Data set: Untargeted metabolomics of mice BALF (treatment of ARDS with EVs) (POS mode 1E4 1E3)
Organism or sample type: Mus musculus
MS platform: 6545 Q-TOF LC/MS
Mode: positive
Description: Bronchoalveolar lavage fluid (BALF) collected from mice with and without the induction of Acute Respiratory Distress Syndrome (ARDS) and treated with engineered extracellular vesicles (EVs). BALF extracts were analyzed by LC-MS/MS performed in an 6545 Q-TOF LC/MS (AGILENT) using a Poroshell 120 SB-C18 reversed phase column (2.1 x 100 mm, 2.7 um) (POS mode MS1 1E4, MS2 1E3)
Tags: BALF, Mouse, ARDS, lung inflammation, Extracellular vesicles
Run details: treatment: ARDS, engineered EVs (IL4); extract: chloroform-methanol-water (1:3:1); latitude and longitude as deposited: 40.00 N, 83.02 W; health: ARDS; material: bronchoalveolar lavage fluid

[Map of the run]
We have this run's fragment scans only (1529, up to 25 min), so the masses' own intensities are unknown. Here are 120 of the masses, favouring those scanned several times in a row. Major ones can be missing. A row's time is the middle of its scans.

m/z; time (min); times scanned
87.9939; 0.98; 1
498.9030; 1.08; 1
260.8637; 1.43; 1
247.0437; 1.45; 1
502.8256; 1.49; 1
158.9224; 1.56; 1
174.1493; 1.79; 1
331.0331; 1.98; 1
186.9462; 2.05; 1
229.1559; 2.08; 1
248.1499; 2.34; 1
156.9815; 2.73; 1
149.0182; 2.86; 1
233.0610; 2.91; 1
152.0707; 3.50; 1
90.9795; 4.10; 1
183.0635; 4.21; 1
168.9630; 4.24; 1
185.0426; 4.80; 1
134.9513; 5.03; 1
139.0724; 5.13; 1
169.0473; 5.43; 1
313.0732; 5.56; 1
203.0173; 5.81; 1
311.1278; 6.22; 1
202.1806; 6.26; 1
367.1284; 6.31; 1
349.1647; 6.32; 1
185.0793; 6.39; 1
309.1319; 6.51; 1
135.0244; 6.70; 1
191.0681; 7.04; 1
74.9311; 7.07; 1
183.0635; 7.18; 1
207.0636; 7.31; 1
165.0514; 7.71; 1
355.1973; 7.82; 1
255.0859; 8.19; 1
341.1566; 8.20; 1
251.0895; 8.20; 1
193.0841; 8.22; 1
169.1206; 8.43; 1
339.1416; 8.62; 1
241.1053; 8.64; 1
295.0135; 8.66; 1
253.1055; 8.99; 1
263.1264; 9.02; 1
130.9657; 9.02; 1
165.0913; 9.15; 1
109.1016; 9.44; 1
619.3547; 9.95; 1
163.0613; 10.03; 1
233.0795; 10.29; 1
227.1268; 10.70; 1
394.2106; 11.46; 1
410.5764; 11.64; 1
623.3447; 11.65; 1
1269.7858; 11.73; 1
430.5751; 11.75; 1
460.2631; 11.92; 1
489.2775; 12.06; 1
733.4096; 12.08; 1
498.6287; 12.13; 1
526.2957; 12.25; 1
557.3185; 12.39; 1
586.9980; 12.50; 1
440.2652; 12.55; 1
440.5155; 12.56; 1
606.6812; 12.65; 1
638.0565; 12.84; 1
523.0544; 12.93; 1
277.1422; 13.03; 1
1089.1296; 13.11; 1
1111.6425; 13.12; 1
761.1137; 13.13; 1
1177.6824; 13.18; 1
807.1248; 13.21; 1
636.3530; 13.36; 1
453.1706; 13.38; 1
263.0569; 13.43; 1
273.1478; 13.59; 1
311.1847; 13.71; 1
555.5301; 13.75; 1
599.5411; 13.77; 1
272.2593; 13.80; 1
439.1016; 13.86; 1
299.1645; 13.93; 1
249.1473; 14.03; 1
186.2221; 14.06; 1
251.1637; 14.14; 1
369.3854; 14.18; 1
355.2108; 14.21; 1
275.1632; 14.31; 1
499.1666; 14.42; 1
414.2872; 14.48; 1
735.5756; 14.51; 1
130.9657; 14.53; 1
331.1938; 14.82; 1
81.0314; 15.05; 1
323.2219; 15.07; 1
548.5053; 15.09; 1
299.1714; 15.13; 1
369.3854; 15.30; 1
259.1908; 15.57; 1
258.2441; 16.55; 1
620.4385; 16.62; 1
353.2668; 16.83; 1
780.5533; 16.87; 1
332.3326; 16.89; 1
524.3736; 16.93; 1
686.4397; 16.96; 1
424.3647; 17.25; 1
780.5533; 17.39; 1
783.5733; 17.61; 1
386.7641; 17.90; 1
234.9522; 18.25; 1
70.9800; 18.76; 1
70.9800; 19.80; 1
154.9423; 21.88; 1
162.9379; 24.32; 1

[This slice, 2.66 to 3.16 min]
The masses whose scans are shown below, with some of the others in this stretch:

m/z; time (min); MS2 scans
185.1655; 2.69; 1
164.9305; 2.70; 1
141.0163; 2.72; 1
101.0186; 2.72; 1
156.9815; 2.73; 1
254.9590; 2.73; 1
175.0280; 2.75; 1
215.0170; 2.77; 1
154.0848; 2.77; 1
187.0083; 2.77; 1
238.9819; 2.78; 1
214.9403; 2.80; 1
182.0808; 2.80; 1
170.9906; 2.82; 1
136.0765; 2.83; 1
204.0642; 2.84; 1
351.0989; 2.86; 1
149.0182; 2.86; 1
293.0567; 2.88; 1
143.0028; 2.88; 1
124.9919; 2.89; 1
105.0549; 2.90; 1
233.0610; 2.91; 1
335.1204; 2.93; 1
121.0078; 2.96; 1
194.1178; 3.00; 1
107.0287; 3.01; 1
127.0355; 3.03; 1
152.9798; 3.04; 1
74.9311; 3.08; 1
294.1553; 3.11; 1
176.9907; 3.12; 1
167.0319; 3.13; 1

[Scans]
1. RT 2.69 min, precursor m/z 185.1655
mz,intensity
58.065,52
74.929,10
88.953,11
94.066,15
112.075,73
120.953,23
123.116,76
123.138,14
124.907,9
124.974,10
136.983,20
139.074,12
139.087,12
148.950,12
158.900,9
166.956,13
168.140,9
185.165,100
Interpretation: The ion is C10H21N2O+. A better scan would help confirm this. (p = 0.98).
Assigned peaks:
- 58.065 C3H8N+
- 112.075 C6H10NO+
- 123.116 C9H15+
- 185.165 C10H21N2O+ (precursor)

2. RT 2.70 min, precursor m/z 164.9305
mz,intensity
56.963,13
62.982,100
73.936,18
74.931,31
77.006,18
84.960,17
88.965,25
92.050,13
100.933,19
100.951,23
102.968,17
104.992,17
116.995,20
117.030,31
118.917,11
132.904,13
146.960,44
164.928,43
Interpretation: Reads as inorganic or metal-containing ion. (p = 0.65)

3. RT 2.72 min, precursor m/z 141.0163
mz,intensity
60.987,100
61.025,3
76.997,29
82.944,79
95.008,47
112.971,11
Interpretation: Reads as inorganic or metal-containing ion. (p = 0.65)

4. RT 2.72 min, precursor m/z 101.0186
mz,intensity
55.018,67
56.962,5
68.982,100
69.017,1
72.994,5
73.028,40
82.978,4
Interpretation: No annotation.

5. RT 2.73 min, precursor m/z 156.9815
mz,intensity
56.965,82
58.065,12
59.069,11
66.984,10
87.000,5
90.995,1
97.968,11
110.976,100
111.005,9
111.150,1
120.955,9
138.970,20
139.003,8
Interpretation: Reads as inorganic or metal-containing ion. (p = 0.80)

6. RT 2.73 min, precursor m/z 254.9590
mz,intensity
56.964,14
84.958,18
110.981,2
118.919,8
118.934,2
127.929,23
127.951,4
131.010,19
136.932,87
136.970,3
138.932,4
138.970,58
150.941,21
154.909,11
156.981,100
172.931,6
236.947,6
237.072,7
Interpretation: Reads as inorganic or metal-containing ion. (p = 0.80)

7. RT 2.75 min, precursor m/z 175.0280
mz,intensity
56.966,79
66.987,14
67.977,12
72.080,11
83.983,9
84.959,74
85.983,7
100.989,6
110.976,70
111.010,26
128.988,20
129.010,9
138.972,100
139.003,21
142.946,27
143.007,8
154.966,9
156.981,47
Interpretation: Reads as inorganic or metal-containing ion. (p = 0.80)

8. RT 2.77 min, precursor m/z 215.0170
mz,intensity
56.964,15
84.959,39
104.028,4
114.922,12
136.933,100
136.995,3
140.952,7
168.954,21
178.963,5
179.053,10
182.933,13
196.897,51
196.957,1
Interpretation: Reads as inorganic or metal-containing ion. (p = 0.65)

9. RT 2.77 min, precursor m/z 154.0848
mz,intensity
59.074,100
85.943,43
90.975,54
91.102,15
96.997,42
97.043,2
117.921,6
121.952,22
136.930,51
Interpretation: Best ion formula, uncertain: C6H13NNaO2+. Another ion of the same compound would help confirm this. Some main peaks are unassigned, so the spectrum may be mixed.

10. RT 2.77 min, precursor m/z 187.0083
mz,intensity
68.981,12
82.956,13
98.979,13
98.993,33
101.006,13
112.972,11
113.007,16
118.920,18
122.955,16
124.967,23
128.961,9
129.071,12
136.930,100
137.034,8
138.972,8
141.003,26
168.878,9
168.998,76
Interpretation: Precursor loses H2O to 168.998, CH2O2 to 141.003, C2H2O3 to 113.007.

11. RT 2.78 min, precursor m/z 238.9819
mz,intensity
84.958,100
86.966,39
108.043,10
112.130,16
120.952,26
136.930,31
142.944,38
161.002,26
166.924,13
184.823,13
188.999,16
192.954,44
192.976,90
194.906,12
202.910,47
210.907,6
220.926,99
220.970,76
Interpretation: Reads as inorganic or metal-containing ion. (p = 0.65)

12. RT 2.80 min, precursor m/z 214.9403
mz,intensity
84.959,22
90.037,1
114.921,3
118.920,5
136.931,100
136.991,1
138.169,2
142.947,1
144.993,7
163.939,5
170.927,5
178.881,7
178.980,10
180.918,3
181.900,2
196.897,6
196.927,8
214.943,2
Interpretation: Reads as inorganic or metal-containing ion. (p = 0.65)

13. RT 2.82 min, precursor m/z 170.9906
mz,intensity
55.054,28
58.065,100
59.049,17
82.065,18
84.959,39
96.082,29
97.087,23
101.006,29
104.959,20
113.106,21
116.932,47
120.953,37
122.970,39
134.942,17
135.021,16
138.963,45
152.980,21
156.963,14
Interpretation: Best ion formula, uncertain: C4H4NaO6+. May be an in-source fragment. Some main peaks are unassigned, so the spectrum may be mixed.

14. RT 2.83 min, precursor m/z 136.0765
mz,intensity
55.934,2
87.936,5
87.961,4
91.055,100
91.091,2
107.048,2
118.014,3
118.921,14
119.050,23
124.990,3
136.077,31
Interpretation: The ion is C8H10NO+. A better scan would help confirm this.

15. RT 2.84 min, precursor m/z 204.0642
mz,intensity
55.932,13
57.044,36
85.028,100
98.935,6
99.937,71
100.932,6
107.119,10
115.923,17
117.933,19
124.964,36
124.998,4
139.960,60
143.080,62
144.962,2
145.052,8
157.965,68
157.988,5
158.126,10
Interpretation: The ion is C9H11NNaO3+. Another ion of the same compound would help confirm this. Some main peaks are unassigned, so the spectrum may be mixed.

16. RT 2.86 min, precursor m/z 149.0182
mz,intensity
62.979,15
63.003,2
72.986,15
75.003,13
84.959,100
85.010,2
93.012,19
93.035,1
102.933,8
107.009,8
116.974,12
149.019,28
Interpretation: Reads as inorganic or metal-containing ion. (p = 0.80)

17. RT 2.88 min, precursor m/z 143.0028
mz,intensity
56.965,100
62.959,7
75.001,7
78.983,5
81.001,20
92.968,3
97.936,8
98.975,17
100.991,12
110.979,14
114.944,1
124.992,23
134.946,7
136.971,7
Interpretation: Precursor loses H2O to 124.992, C2H2O to 100.991.

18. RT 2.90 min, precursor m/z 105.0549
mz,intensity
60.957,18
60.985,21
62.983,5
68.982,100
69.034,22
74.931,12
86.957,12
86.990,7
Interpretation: Ion C4H9O3+, likely [M+H]+ of C4H8O3; structure open. Some main peaks are unassigned, so the spectrum may be mixed.

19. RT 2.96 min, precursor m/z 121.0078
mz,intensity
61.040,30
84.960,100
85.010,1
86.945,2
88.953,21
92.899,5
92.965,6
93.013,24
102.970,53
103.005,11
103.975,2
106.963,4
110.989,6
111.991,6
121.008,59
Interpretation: Reads as inorganic or metal-containing ion. (p = 0.80)

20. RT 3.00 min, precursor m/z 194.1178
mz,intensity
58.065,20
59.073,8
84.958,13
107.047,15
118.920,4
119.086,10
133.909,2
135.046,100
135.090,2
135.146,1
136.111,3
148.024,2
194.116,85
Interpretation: The ion is C11H16NO2+. A better scan would help confirm this. Some main peaks are unassigned, so the spectrum may be mixed.

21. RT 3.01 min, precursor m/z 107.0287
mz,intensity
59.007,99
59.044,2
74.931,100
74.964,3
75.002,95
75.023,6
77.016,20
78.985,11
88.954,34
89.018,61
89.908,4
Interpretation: Precursor loses H2O to 89.018, CH4O to 75.002.

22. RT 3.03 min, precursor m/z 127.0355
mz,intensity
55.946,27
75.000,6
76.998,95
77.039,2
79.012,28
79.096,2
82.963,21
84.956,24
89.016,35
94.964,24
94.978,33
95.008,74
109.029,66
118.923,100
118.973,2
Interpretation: Reads as magnesium adduct ion (MgC3H7N2O2+). A better scan would help confirm this. (p = 0.69)

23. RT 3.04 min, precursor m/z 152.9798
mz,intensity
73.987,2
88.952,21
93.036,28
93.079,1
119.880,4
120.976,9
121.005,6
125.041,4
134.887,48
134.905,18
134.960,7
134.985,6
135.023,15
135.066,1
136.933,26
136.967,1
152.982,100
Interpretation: Reads as inorganic or metal-containing ion. (p = 0.65)

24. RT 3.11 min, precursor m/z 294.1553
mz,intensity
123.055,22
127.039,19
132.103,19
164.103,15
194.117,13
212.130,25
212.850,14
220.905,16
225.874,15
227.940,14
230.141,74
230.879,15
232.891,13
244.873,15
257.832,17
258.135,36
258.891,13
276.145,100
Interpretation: Ion C12H24NO7+, likely [M+H]+ of C12H23NO7; structure open. Some main peaks are unassigned, so the spectrum may be mixed.

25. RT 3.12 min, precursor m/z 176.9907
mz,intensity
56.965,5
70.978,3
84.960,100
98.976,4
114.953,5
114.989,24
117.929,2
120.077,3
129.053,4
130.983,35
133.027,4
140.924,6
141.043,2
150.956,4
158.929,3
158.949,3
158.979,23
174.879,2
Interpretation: Reads as inorganic or metal-containing ion. (p = 0.80)

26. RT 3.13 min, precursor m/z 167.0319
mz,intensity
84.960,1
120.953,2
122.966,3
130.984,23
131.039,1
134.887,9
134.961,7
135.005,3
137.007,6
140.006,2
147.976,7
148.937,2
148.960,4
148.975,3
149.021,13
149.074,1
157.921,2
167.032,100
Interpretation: Reads as inorganic or metal-containing ion. (p = 0.65)

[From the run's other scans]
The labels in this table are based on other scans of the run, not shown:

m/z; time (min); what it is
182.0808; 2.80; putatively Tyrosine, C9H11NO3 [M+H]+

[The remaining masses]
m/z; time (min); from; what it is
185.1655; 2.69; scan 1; probably C10H21N2O+
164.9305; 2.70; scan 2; probably an inorganic or metal-containing ion
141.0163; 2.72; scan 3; probably an inorganic or metal-containing ion
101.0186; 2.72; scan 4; unknown
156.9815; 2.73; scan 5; probably an inorganic or metal-containing ion
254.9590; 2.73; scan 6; probably an inorganic or metal-containing ion
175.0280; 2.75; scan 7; probably an inorganic or metal-containing ion
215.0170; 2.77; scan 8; probably an inorganic or metal-containing ion
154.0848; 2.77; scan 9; tentatively C6H13NNaO2+ (the spectrum may be mixed)
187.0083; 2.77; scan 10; unknown
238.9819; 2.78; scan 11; probably an inorganic or metal-containing ion
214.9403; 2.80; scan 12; probably an inorganic or metal-containing ion
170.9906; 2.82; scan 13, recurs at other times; tentatively C4H4NaO6+ (the spectrum may be mixed) (perhaps background, or a peak's tail)
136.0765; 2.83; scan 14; probably C8H10NO+
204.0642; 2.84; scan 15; probably C9H11NNaO3+ (the spectrum may be mixed)
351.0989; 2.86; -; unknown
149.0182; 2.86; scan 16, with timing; probably [M+2Na-H]+ of the molecule that gives 105.0549 (C4H8O3)
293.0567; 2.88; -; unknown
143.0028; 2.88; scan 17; unknown
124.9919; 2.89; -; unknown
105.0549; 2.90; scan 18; probably C4H8O3 [M+H]+ (the spectrum may be mixed)
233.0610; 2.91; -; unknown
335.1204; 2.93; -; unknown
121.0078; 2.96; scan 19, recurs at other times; probably an inorganic or metal-containing ion (perhaps background, or a peak's tail)
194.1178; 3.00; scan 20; probably C11H16NO2+ (the spectrum may be mixed)
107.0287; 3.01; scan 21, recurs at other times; unknown (perhaps background, or a peak's tail)
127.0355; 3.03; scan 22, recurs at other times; probably a magnesium adduct ion (perhaps background, or a peak's tail)
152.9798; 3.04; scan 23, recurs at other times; probably an inorganic or metal-containing ion (perhaps background, or a peak's tail)
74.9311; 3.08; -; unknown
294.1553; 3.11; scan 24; probably C12H23NO7 [M+H]+ (the spectrum may be mixed)
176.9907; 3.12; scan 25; probably an inorganic or metal-containing ion
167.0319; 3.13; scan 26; probably an inorganic or metal-containing ion

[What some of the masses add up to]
- At 2.90 min, 2 masses probably come from one molecule, C4H8O3: 105.0549 [M+H]+ and 149.0182 [M+2Na-H]+.